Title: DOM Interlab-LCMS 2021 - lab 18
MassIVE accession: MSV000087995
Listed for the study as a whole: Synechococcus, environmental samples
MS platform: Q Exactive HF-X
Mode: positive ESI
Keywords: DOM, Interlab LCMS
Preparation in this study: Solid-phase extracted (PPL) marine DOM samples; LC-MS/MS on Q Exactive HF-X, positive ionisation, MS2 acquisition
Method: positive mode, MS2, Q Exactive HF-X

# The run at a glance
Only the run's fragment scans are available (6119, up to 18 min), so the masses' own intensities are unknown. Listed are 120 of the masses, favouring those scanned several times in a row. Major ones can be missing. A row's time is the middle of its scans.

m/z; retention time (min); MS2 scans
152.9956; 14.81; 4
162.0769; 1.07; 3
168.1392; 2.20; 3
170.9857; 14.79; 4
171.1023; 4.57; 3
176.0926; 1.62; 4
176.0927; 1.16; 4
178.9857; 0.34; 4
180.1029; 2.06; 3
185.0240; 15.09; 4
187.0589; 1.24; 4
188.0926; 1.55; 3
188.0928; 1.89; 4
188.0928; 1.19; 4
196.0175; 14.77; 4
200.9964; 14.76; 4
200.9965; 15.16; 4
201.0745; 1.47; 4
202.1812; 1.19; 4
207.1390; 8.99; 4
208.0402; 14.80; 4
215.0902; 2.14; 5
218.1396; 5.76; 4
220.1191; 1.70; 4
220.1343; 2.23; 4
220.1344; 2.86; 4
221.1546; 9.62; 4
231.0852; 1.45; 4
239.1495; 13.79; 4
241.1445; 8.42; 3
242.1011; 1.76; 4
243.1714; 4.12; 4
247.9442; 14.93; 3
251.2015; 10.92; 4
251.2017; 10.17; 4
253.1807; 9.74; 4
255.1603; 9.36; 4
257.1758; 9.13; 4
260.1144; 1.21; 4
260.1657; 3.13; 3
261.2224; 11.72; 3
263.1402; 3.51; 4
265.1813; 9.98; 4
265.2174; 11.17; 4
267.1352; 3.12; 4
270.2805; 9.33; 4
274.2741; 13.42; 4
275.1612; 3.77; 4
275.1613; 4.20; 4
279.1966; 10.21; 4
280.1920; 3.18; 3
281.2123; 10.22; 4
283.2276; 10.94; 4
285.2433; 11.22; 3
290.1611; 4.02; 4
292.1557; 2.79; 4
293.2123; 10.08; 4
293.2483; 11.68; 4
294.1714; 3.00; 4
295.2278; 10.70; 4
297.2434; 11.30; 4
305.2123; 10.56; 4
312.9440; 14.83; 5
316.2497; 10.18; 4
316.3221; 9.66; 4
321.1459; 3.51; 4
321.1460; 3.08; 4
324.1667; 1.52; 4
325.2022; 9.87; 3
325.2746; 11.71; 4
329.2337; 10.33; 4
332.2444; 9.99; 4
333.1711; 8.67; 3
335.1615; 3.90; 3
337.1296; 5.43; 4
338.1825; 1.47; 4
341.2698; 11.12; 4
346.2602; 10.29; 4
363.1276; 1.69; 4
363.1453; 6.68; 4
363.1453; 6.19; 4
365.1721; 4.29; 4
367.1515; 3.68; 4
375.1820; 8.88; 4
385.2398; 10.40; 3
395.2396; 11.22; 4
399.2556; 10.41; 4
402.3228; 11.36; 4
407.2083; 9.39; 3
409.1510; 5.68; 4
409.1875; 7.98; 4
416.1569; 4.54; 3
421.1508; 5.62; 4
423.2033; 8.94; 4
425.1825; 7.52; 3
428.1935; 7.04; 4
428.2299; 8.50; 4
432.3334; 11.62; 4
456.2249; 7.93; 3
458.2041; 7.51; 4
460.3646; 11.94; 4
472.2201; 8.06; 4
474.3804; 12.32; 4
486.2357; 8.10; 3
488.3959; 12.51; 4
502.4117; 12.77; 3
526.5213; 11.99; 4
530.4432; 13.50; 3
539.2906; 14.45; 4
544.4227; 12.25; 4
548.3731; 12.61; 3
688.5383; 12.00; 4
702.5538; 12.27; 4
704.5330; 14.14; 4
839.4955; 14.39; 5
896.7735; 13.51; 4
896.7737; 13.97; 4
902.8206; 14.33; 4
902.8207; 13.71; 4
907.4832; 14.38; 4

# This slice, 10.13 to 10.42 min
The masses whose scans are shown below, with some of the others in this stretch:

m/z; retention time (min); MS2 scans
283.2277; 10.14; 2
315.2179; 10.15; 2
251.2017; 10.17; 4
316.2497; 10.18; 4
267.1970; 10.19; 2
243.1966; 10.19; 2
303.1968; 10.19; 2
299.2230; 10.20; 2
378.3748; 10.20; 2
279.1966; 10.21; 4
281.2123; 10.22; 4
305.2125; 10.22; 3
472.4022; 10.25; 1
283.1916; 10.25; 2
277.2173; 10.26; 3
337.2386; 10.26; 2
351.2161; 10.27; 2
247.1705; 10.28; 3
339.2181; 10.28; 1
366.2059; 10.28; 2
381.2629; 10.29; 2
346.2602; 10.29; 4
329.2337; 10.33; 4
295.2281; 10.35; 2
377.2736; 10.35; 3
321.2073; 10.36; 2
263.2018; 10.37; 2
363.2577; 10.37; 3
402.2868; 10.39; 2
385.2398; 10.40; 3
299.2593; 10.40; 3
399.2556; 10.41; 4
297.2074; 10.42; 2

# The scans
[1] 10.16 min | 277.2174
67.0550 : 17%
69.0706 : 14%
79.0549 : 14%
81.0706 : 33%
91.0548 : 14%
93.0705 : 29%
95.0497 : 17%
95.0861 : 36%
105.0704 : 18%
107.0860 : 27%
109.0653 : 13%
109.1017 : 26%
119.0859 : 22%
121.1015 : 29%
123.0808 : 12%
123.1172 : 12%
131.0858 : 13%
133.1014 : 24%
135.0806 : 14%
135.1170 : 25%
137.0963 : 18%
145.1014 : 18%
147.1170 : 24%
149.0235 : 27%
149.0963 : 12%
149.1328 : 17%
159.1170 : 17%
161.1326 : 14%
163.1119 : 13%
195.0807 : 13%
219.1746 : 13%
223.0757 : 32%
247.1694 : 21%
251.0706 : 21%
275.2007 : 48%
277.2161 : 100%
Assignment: Ion formula C18H29O2+; adduct and structure open. (p = 1.00).
Peak assignments:
- m/z 67.0550 C5H7+
- m/z 69.0706 C5H9+
- m/z 79.0549 C6H7+
- m/z 81.0706 C6H9+
- m/z 91.0548 C7H7+
- m/z 93.0705 C7H9+
- m/z 95.0497 C6H7O+
- m/z 95.0861 C7H11+
- m/z 105.0704 C8H9+
- m/z 107.0860 C8H11+
- m/z 109.0653 C7H9O+
- m/z 109.1017 C8H13+
- m/z 119.0859 C9H11+
- m/z 121.1015 C9H13+
- m/z 123.0808 C8H11O+
- m/z 123.1172 C9H15+
- m/z 131.0858 C10H11+
- m/z 133.1014 C10H13+
- m/z 135.0806 C9H11O+
- m/z 135.1170 C10H15+
- m/z 137.0963 C9H13O+
- m/z 145.1014 C11H13+
- m/z 147.1170 C11H15+
- m/z 149.0963 C10H13O+
- m/z 149.1328 C11H17+
- m/z 159.1170 C12H15+
- m/z 161.1326 C12H17+
- m/z 163.1119 C11H15O+
- m/z 219.1746 C15H23O+ loss of C3H6O
- m/z 247.1694 C16H23O2+ loss of C2H6
- m/z 277.2161 precursor

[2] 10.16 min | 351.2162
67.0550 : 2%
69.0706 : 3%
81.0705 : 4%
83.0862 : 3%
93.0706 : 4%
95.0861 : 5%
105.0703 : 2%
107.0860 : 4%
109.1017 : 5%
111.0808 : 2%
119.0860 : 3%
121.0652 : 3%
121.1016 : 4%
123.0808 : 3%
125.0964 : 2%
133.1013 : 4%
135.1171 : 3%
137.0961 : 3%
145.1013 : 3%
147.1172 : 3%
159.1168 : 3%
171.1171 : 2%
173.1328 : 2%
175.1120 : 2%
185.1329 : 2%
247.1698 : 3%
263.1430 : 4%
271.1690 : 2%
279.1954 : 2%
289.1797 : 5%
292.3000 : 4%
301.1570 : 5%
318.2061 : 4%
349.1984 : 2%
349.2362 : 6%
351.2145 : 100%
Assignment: C18H32NaO5+; most likely C18H32O5 as [M+Na]+. No structure assigned. Another ion of the same compound would help confirm this. (p = 0.84).
Peak assignments:
- m/z 67.0550 C5H7+
- m/z 69.0706 C5H9+
- m/z 81.0705 C6H9+
- m/z 83.0862 C6H11+
- m/z 93.0706 C7H9+
- m/z 95.0861 C7H11+
- m/z 105.0703 C8H9+
- m/z 107.0860 C8H11+
- m/z 109.1017 C8H13+
- m/z 111.0808 C7H11O+
- m/z 119.0860 C9H11+
- m/z 121.0652 C8H9O+
- m/z 121.1016 C9H13+
- m/z 123.0808 C8H11O+
- m/z 125.0964 C8H13O+
- m/z 133.1013 C10H13+
- m/z 135.1171 C10H15+
- m/z 137.0961 C9H13O+
- m/z 145.1013 C11H13+
- m/z 147.1172 C11H15+
- m/z 159.1168 C12H15+
- m/z 171.1171 C13H15+
- m/z 173.1328 C13H17+
- m/z 175.1120 C12H15O+
- m/z 185.1329 C14H17+
- m/z 247.1698 C16H23O2+
- m/z 351.2145 precursor

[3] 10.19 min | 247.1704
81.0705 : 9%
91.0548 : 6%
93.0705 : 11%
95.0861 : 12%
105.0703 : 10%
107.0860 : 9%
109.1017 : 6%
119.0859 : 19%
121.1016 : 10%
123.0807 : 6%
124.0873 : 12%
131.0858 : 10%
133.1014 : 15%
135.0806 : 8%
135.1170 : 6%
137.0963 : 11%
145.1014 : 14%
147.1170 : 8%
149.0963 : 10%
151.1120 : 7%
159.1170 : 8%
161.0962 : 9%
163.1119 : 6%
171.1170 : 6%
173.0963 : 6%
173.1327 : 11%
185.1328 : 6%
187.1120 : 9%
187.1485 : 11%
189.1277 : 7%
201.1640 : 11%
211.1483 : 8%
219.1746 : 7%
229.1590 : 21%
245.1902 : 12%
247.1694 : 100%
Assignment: Ion formula C16H23O2+; adduct and structure open. (p = 1.00).
Peak assignments:
- m/z 81.0705 C6H9+
- m/z 91.0548 C7H7+
- m/z 93.0705 C7H9+
- m/z 95.0861 C7H11+
- m/z 105.0703 C8H9+
- m/z 107.0860 C8H11+
- m/z 109.1017 C8H13+
- m/z 119.0859 C9H11+
- m/z 121.1016 C9H13+
- m/z 123.0807 C8H11O+
- m/z 131.0858 C10H11+
- m/z 133.1014 C10H13+
- m/z 135.0806 C9H11O+
- m/z 135.1170 C10H15+
- m/z 137.0963 C9H13O+
- m/z 145.1014 C11H13+
- m/z 147.1170 C11H15+
- m/z 149.0963 C10H13O+ loss of C6H10O
- m/z 151.1120 C10H15O+ loss of C6H8O
- m/z 159.1170 C12H15+ loss of C4H8O2
- m/z 161.0962 C11H13O+ loss of C5H10O
- m/z 163.1119 C11H15O+ loss of C5H8O
- m/z 171.1170 C13H15+ loss of C3H8O2
- m/z 173.0963 C12H13O+ loss of C4H10O
- m/z 173.1327 C13H17+ loss of C3H6O2
- m/z 185.1328 C14H17+ loss of C2H6O2
- m/z 187.1120 C13H15O+ loss of C3H8O
- m/z 187.1485 C14H19+ loss of C2H4O2
- m/z 189.1277 C13H17O+ loss of C3H6O
- m/z 201.1640 C15H21+ loss of CH2O2
- m/z 211.1483 C16H19+ loss of 2 H2O
- m/z 219.1746 C15H23O+ loss of CO
- m/z 229.1590 C16H21O+ loss of H2O
- m/z 247.1694 precursor

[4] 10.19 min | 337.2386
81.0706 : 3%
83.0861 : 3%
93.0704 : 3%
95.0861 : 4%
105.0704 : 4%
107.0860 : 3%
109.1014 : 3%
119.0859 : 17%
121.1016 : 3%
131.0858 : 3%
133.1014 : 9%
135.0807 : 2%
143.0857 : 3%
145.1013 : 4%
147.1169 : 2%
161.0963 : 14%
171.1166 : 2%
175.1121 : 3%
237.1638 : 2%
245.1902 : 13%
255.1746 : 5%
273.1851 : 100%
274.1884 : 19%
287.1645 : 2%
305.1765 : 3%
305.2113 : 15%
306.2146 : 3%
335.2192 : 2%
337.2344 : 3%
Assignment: C20H33O4+; most likely C20H32O4 as [M+H]+. No structure assigned. (p = 0.96).
Peak assignments:
- m/z 119.0859 C9H11+
- m/z 133.1014 C10H13+
- m/z 161.0963 C11H13O+
- m/z 245.1902 C17H25O+ loss of C3H8O3
- m/z 255.1746 C18H23O+
- m/z 273.1851 C18H25O2+
- m/z 305.2113 C19H29O3+ loss of CH4O
- m/z 337.2344 precursor

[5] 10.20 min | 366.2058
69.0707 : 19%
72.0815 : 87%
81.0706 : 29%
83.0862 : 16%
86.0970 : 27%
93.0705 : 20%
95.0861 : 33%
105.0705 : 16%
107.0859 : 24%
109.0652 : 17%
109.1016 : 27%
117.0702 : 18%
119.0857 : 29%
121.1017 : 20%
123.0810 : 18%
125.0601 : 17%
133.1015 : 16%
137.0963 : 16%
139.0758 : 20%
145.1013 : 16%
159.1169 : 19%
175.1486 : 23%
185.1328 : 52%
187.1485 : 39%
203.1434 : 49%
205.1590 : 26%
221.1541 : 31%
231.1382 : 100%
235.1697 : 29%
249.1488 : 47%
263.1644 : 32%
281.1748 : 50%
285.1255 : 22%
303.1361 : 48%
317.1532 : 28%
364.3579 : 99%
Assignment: Ion formula probably C21H29NNaO3+. (p = 0.56).
Peak assignments:
- m/z 69.0707 C5H9+
- m/z 72.0815 C4H10N+
- m/z 81.0706 C6H9+
- m/z 83.0862 C6H11+
- m/z 86.0970 C5H12N+
- m/z 93.0705 C7H9+
- m/z 95.0861 C7H11+
- m/z 105.0705 C8H9+
- m/z 107.0859 C8H11+
- m/z 109.0652 C7H9O+
- m/z 109.1016 C8H13+
- m/z 117.0702 C9H9+
- m/z 119.0857 C9H11+
- m/z 121.1017 C9H13+
- m/z 123.0810 C8H11O+
- m/z 125.0601 C7H9O2+
- m/z 133.1015 C10H13+
- m/z 137.0963 C9H13O+
- m/z 139.0758 C8H11O2+
- m/z 145.1013 C11H13+
- m/z 159.1169 C12H15+
- m/z 175.1486 C13H19+
- m/z 185.1328 C14H17+
- m/z 187.1485 C14H19+
- m/z 203.1434 C14H19O+
- m/z 205.1590 C14H21O+
- m/z 221.1541 C14H21O2+
- m/z 231.1382 C15H19O2+
- m/z 235.1697 C15H23O2+
- m/z 249.1488 C15H21O3+
- m/z 263.1644 C16H23O3+
- m/z 281.1748 C17H24NNaO+•

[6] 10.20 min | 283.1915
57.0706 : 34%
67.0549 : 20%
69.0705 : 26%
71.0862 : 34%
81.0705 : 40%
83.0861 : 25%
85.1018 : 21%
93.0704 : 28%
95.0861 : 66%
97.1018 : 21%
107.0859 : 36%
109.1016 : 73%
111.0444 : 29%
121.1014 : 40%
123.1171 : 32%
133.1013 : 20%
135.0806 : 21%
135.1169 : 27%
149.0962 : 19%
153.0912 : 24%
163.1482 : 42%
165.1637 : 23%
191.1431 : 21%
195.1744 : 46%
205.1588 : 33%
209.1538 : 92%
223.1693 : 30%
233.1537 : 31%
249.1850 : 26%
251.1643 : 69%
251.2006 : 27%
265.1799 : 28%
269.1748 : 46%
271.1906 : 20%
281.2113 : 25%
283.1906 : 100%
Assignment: Ion formula C16H27O4+; adduct and structure open. (p = 1.00).
Peak assignments:
- m/z 57.0706 C4H9+
- m/z 67.0549 C5H7+
- m/z 69.0705 C5H9+
- m/z 71.0862 C5H11+
- m/z 81.0705 C6H9+
- m/z 83.0861 C6H11+
- m/z 85.1018 C6H13+
- m/z 93.0704 C7H9+
- m/z 95.0861 C7H11+
- m/z 97.1018 C7H13+
- m/z 107.0859 C8H11+
- m/z 109.1016 C8H13+
- m/z 111.0444 C6H7O2+
- m/z 121.1014 C9H13+
- m/z 123.1171 C9H15+
- m/z 133.1013 C10H13+
- m/z 135.0806 C9H11O+
- m/z 135.1169 C10H15+
- m/z 149.0962 C10H13O+
- m/z 153.0912 C9H13O2+
- m/z 163.1482 C12H19+
- m/z 165.1637 C12H21+
- m/z 191.1431 C13H19O+ loss of C3H8O3
- m/z 195.1744 C13H23O+ loss of C3H4O3
- m/z 205.1588 C14H21O+ loss of C2H6O3
- m/z 209.1538 C13H21O2+ loss of C3H6O2
- m/z 223.1693 C14H23O2+ loss of C2H4O2
- m/z 233.1537 C15H21O2+
- m/z 251.1643 C15H23O3+ loss of CH4O
- m/z 265.1799 C16H25O3+ loss of H2O
- m/z 269.1748 C15H25O4+ loss of CH2
- m/z 283.1906 precursor

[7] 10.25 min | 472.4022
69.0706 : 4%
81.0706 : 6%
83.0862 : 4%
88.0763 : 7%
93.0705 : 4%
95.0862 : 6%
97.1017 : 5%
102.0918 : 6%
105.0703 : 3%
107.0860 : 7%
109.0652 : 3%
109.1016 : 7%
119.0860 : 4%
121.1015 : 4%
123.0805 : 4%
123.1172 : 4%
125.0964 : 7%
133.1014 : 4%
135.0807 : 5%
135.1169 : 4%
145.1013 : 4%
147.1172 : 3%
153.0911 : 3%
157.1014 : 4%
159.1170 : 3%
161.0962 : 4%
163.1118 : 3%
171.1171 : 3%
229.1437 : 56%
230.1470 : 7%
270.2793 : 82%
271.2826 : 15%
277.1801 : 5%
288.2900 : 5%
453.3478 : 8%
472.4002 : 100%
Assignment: Ion formula C27H54NO5+; adduct and structure open. (p = 0.99).
Peak assignments:
- m/z 69.0706 C5H9+
- m/z 81.0706 C6H9+
- m/z 83.0862 C6H11+
- m/z 93.0705 C7H9+
- m/z 95.0862 C7H11+
- m/z 97.1017 C7H13+
- m/z 107.0860 C8H11+
- m/z 109.1016 C8H13+
- m/z 119.0860 C9H11+
- m/z 121.1015 C9H13+
- m/z 123.0805 C8H11O+
- m/z 123.1172 C9H15+
- m/z 125.0964 C8H13O+
- m/z 133.1014 C10H13+
- m/z 135.0807 C9H11O+
- m/z 135.1169 C10H15+
- m/z 145.1013 C11H13+
- m/z 157.1014 C12H13+
- m/z 159.1170 C12H15+
- m/z 161.0962 C11H13O+
- m/z 229.1437 C12H21O4+
- m/z 270.2793 C17H36NO+
- m/z 288.2900 C17H38NO2+
- m/z 472.4002 precursor

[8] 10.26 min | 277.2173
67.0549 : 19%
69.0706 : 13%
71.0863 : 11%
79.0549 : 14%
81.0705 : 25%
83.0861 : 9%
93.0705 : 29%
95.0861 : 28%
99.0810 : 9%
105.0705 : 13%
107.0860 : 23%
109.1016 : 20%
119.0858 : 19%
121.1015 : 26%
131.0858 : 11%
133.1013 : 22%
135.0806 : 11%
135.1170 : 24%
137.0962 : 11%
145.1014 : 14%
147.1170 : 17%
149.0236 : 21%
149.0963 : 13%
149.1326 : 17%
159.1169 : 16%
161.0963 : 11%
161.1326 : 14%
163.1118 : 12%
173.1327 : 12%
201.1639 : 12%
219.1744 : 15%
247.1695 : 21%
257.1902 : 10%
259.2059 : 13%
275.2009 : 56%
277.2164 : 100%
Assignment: Ion formula C18H29O2+; adduct and structure open. (p = 1.00).
Peak assignments:
- m/z 67.0549 C5H7+
- m/z 69.0706 C5H9+
- m/z 71.0863 C5H11+
- m/z 79.0549 C6H7+
- m/z 81.0705 C6H9+
- m/z 83.0861 C6H11+
- m/z 93.0705 C7H9+
- m/z 95.0861 C7H11+
- m/z 99.0810 C6H11O+
- m/z 105.0705 C8H9+
- m/z 107.0860 C8H11+
- m/z 109.1016 C8H13+
- m/z 119.0858 C9H11+
- m/z 121.1015 C9H13+
- m/z 131.0858 C10H11+
- m/z 133.1013 C10H13+
- m/z 135.0806 C9H11O+
- m/z 135.1170 C10H15+
- m/z 137.0962 C9H13O+
- m/z 145.1014 C11H13+
- m/z 147.1170 C11H15+
- m/z 149.0963 C10H13O+
- m/z 149.1326 C11H17+
- m/z 159.1169 C12H15+
- m/z 161.0963 C11H13O+
- m/z 161.1326 C12H17+
- m/z 163.1118 C11H15O+
- m/z 173.1327 C13H17+
- m/z 201.1639 C15H21+ loss of C3H8O2
- m/z 219.1744 C15H23O+ loss of C3H6O
- m/z 247.1695 C16H23O2+ loss of C2H6
- m/z 259.2059 C18H27O+ loss of H2O
- m/z 277.2164 precursor

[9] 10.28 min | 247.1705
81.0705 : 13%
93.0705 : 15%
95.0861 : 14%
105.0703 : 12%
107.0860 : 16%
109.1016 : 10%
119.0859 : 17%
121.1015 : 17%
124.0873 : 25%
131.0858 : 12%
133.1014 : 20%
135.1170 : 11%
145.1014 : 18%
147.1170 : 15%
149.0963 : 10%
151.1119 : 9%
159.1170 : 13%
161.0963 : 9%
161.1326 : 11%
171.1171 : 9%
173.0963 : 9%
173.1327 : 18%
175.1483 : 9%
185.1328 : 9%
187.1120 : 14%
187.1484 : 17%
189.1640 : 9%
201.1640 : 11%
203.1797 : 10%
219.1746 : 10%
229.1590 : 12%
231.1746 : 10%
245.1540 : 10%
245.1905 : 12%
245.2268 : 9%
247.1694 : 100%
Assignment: Ion formula C16H23O2+; adduct and structure open. (p = 1.00).
Peak assignments:
- m/z 81.0705 C6H9+
- m/z 93.0705 C7H9+
- m/z 95.0861 C7H11+
- m/z 105.0703 C8H9+
- m/z 107.0860 C8H11+
- m/z 109.1016 C8H13+
- m/z 119.0859 C9H11+
- m/z 121.1015 C9H13+
- m/z 131.0858 C10H11+
- m/z 133.1014 C10H13+
- m/z 135.1170 C10H15+
- m/z 145.1014 C11H13+
- m/z 147.1170 C11H15+
- m/z 149.0963 C10H13O+ loss of C6H10O
- m/z 151.1119 C10H15O+ loss of C6H8O
- m/z 159.1170 C12H15+ loss of C4H8O2
- m/z 161.0963 C11H13O+ loss of C5H10O
- m/z 161.1326 C12H17+ loss of C4H6O2
- m/z 171.1171 C13H15+ loss of C3H8O2
- m/z 173.0963 C12H13O+ loss of C4H10O
- m/z 173.1327 C13H17+ loss of C3H6O2
- m/z 175.1483 C13H19+ loss of C3H4O2
- m/z 185.1328 C14H17+ loss of C2H6O2
- m/z 187.1120 C13H15O+ loss of C3H8O
- m/z 187.1484 C14H19+ loss of C2H4O2
- m/z 189.1640 C14H21+ loss of C2H2O2
- m/z 201.1640 C15H21+ loss of CH2O2
- m/z 203.1797 C15H23+ loss of CO2
- m/z 219.1746 C15H23O+ loss of CO
- m/z 229.1590 C16H21O+ loss of H2O
- m/z 247.1694 precursor

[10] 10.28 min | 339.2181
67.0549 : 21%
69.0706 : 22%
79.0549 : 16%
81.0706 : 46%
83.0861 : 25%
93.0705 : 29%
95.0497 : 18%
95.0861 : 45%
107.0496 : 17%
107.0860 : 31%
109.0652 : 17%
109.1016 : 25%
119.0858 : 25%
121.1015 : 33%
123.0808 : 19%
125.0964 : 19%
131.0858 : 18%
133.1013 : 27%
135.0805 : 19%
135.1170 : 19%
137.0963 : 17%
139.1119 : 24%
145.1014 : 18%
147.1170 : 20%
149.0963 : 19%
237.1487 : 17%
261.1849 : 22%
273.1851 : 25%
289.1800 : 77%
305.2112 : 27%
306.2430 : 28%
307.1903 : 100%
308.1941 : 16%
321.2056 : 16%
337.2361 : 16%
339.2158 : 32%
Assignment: Ion formula C19H31O5+; adduct and structure open. (p = 1.00).
Peak assignments:
- m/z 67.0549 C5H7+
- m/z 69.0706 C5H9+
- m/z 79.0549 C6H7+
- m/z 81.0706 C6H9+
- m/z 83.0861 C6H11+
- m/z 93.0705 C7H9+
- m/z 95.0497 C6H7O+
- m/z 95.0861 C7H11+
- m/z 107.0496 C7H7O+
- m/z 107.0860 C8H11+
- m/z 109.0652 C7H9O+
- m/z 109.1016 C8H13+
- m/z 119.0858 C9H11+
- m/z 121.1015 C9H13+
- m/z 123.0808 C8H11O+
- m/z 125.0964 C8H13O+
- m/z 131.0858 C10H11+
- m/z 133.1013 C10H13+
- m/z 135.0805 C9H11O+
- m/z 135.1170 C10H15+
- m/z 137.0963 C9H13O+
- m/z 139.1119 C9H15O+
- m/z 145.1014 C11H13+
- m/z 147.1170 C11H15+
- m/z 149.0963 C10H13O+
- m/z 237.1487 C14H21O3+
- m/z 261.1849 C17H25O2+ loss of C2H6O3
- m/z 273.1851 C18H25O2+
- m/z 289.1800 C18H25O3+
- m/z 307.1903 C18H27O4+ loss of CH4O
- m/z 321.2056 C19H29O4+ loss of H2O
- m/z 339.2158 precursor

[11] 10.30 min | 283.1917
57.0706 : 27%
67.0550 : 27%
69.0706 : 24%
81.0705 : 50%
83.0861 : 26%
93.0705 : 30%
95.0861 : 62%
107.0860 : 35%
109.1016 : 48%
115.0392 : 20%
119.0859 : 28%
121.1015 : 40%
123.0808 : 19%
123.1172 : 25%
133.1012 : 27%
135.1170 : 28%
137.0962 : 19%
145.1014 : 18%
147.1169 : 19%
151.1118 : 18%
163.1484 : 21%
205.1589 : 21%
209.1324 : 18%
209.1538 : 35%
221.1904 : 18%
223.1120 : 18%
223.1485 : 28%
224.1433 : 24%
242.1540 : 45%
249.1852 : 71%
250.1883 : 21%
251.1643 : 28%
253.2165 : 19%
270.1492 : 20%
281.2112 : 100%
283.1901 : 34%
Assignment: C16H27O4+; most likely C16H26O4 as [M+H]+. No structure assigned. (p = 0.85).
Peak assignments:
- m/z 57.0706 C4H9+
- m/z 67.0550 C5H7+
- m/z 69.0706 C5H9+
- m/z 81.0705 C6H9+
- m/z 83.0861 C6H11+
- m/z 93.0705 C7H9+
- m/z 95.0861 C7H11+
- m/z 107.0860 C8H11+
- m/z 109.1016 C8H13+
- m/z 115.0392 C5H7O3+
- m/z 119.0859 C9H11+
- m/z 121.1015 C9H13+
- m/z 123.0808 C8H11O+
- m/z 123.1172 C9H15+
- m/z 133.1012 C10H13+
- m/z 135.1170 C10H15+
- m/z 137.0962 C9H13O+
- m/z 145.1014 C11H13+
- m/z 147.1169 C11H15+
- m/z 151.1118 C10H15O+
- m/z 163.1484 C12H19+
- m/z 205.1589 C14H21O+ loss of C2H6O3
- m/z 209.1538 C13H21O2+ loss of C3H6O2
- m/z 221.1904 C15H25O+ loss of CH2O3
- m/z 251.1643 C15H23O3+ loss of CH4O
- m/z 283.1901 precursor

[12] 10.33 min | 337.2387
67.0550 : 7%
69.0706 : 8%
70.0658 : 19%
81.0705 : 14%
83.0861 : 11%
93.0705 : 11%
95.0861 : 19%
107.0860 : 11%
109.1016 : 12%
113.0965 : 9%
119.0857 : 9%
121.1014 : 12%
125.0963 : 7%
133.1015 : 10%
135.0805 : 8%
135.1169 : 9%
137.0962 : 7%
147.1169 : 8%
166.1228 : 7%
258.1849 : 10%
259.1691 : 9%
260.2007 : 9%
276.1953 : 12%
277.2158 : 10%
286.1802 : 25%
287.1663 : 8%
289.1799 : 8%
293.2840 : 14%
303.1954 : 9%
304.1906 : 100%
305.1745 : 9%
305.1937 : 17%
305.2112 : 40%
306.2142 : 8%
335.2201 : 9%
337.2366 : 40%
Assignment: Mass differences fit CH4O to 305.2112. Low-mass fragments fit 147.1169 C11H15+, 135.1169 C10H15+, 133.1015 C10H13+, 121.1014 C9H13+, 119.0857 C9H11+, 113.0965 C7H13O+, 109.1016 C8H13+, 107.0860 C8H11+, 95.0861 C7H11+, 93.0705 C7H9+, 83.0861 C6H11+, 81.0705 C6H9+, 70.0658 C4H8N+, 69.0706 C5H9+, 67.0550 C5H7+. No confident formula. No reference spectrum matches.

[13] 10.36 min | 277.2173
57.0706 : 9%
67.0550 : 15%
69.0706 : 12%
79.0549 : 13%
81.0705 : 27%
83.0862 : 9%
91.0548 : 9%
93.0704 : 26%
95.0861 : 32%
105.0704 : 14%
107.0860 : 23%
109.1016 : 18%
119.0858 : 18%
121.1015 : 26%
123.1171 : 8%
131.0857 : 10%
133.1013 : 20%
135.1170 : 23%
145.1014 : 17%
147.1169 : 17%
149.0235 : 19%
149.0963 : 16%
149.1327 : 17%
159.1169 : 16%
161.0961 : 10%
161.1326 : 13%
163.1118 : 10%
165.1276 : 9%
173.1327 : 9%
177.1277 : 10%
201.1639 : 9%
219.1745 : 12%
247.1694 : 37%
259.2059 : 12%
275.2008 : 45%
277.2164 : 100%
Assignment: Ion formula C18H29O2+; adduct and structure open. (p = 1.00).
Peak assignments:
- m/z 57.0706 C4H9+
- m/z 67.0550 C5H7+
- m/z 69.0706 C5H9+
- m/z 79.0549 C6H7+
- m/z 81.0705 C6H9+
- m/z 83.0862 C6H11+
- m/z 91.0548 C7H7+
- m/z 93.0704 C7H9+
- m/z 95.0861 C7H11+
- m/z 105.0704 C8H9+
- m/z 107.0860 C8H11+
- m/z 109.1016 C8H13+
- m/z 119.0858 C9H11+
- m/z 121.1015 C9H13+
- m/z 123.1171 C9H15+
- m/z 131.0857 C10H11+
- m/z 133.1013 C10H13+
- m/z 135.1170 C10H15+
- m/z 145.1014 C11H13+
- m/z 147.1169 C11H15+
- m/z 149.0963 C10H13O+
- m/z 149.1327 C11H17+
- m/z 159.1169 C12H15+
- m/z 161.0961 C11H13O+
- m/z 161.1326 C12H17+
- m/z 163.1118 C11H15O+
- m/z 165.1276 C11H17O+
- m/z 173.1327 C13H17+
- m/z 177.1277 C12H17O+
- m/z 201.1639 C15H21+ loss of C3H8O2
- m/z 219.1745 C15H23O+ loss of C3H6O
- m/z 247.1694 C16H23O2+ loss of C2H6
- m/z 259.2059 C18H27O+ loss of H2O
- m/z 277.2164 precursor

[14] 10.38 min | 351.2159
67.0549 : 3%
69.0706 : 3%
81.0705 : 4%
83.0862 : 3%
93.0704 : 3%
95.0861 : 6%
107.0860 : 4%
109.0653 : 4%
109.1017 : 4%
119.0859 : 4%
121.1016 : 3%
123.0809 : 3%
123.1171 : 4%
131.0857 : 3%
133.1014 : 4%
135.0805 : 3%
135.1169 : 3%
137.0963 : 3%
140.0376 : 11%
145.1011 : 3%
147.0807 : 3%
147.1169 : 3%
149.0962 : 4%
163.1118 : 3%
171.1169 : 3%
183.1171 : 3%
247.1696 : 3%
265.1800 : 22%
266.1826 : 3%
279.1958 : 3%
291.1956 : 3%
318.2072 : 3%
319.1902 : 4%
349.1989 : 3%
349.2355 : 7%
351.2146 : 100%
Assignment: C18H32NaO5+; most likely C18H32O5 as [M+Na]+. No structure assigned. Another ion of the same compound would help confirm this. (p = 0.92).
Peak assignments:
- m/z 67.0549 C5H7+
- m/z 69.0706 C5H9+
- m/z 81.0705 C6H9+
- m/z 83.0862 C6H11+
- m/z 93.0704 C7H9+
- m/z 95.0861 C7H11+
- m/z 107.0860 C8H11+
- m/z 109.0653 C7H9O+
- m/z 109.1017 C8H13+
- m/z 119.0859 C9H11+
- m/z 121.1016 C9H13+
- m/z 123.0809 C8H11O+
- m/z 123.1171 C9H15+
- m/z 131.0857 C10H11+
- m/z 133.1014 C10H13+
- m/z 135.0805 C9H11O+
- m/z 135.1169 C10H15+
- m/z 137.0963 C9H13O+
- m/z 145.1011 C11H13+
- m/z 147.0807 C10H11O+
- m/z 147.1169 C11H15+
- m/z 149.0962 C10H13O+
- m/z 163.1118 C11H15O+
- m/z 171.1169 C13H15+
- m/z 183.1171 C14H15+
- m/z 247.1696 C16H23O2+
- m/z 265.1800 C16H25O3+
- m/z 279.1958 C17H27O3+
- m/z 291.1956 C18H27O3+
- m/z 319.1902 C17H28NaO4+ loss of CH4O
- m/z 351.2146 precursor

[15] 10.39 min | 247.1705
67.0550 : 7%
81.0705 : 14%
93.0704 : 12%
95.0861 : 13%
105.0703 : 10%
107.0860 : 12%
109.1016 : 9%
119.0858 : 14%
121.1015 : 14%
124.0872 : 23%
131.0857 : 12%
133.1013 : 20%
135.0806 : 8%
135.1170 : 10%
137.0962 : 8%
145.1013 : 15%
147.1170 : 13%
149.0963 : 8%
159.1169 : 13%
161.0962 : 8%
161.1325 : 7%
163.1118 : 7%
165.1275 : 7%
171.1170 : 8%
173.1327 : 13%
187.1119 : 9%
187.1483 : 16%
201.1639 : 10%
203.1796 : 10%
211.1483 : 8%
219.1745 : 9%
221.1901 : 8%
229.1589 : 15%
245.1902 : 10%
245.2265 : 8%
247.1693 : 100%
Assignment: Ion formula C16H23O2+; adduct and structure open. (p = 1.00).
Peak assignments:
- m/z 67.0550 C5H7+
- m/z 81.0705 C6H9+
- m/z 93.0704 C7H9+
- m/z 95.0861 C7H11+
- m/z 105.0703 C8H9+
- m/z 107.0860 C8H11+
- m/z 109.1016 C8H13+
- m/z 119.0858 C9H11+
- m/z 121.1015 C9H13+
- m/z 131.0857 C10H11+
- m/z 133.1013 C10H13+
- m/z 135.0806 C9H11O+
- m/z 135.1170 C10H15+
- m/z 137.0962 C9H13O+
- m/z 145.1013 C11H13+
- m/z 147.1170 C11H15+
- m/z 149.0963 C10H13O+ loss of C6H10O
- m/z 159.1169 C12H15+ loss of C4H8O2
- m/z 161.0962 C11H13O+ loss of C5H10O
- m/z 161.1325 C12H17+ loss of C4H6O2
- m/z 163.1118 C11H15O+ loss of C5H8O
- m/z 165.1275 C11H17O+ loss of C5H6O
- m/z 171.1170 C13H15+ loss of C3H8O2
- m/z 173.1327 C13H17+ loss of C3H6O2
- m/z 187.1119 C13H15O+ loss of C3H8O
- m/z 187.1483 C14H19+ loss of C2H4O2
- m/z 201.1639 C15H21+ loss of CH2O2
- m/z 203.1796 C15H23+ loss of CO2
- m/z 211.1483 C16H19+ loss of 2 H2O
- m/z 219.1745 C15H23O+ loss of CO
- m/z 229.1589 C16H21O+ loss of H2O
- m/z 247.1693 precursor

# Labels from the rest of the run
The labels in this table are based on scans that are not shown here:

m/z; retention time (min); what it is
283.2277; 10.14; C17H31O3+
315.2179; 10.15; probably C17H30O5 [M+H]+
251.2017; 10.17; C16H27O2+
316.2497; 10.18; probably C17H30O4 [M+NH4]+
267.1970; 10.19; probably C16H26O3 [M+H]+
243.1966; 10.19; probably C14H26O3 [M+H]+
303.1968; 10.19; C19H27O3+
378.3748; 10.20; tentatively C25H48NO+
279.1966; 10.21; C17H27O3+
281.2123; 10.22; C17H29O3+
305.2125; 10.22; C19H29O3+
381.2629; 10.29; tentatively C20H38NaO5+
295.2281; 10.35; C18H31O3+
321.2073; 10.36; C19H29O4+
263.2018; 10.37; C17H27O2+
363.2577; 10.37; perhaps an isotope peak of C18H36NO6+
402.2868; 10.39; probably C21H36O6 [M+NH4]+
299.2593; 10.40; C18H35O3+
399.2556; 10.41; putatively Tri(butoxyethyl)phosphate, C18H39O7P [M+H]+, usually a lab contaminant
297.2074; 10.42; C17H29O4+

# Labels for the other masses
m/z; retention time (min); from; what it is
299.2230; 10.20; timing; probably [M+H]+ of the molecule that gives 316.2497 (C17H30O4)
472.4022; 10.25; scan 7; C27H54NO5+
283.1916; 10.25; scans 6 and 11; probably C16H26O4 [M+H]+
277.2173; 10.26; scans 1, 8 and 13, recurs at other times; C18H29O2+ (perhaps background, or a peak's tail)
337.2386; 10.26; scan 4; probably C20H32O4 [M+H]+
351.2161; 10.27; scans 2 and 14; probably C18H32O5 [M+Na]+
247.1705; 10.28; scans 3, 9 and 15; C16H23O2+
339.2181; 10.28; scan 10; C19H31O5+
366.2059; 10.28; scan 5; tentatively C21H29NNaO3+
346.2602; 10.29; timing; probably [M+NH4]+ of the molecule that gives 351.2161 (C18H32O5)
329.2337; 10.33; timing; probably [M+H]+ of the molecule that gives 351.2161 (C18H32O5)
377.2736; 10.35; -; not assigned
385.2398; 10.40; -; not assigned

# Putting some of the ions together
- At 10.18 min, 2 masses probably come from one molecule, C17H30O4: 316.2497 [M+NH4]+ and 299.2230 [M+H]+.
- At 10.27 min, 3 masses probably come from one molecule, C18H32O5: 351.2161 [M+Na]+, 329.2337 [M+H]+ and 346.2602 [M+NH4]+.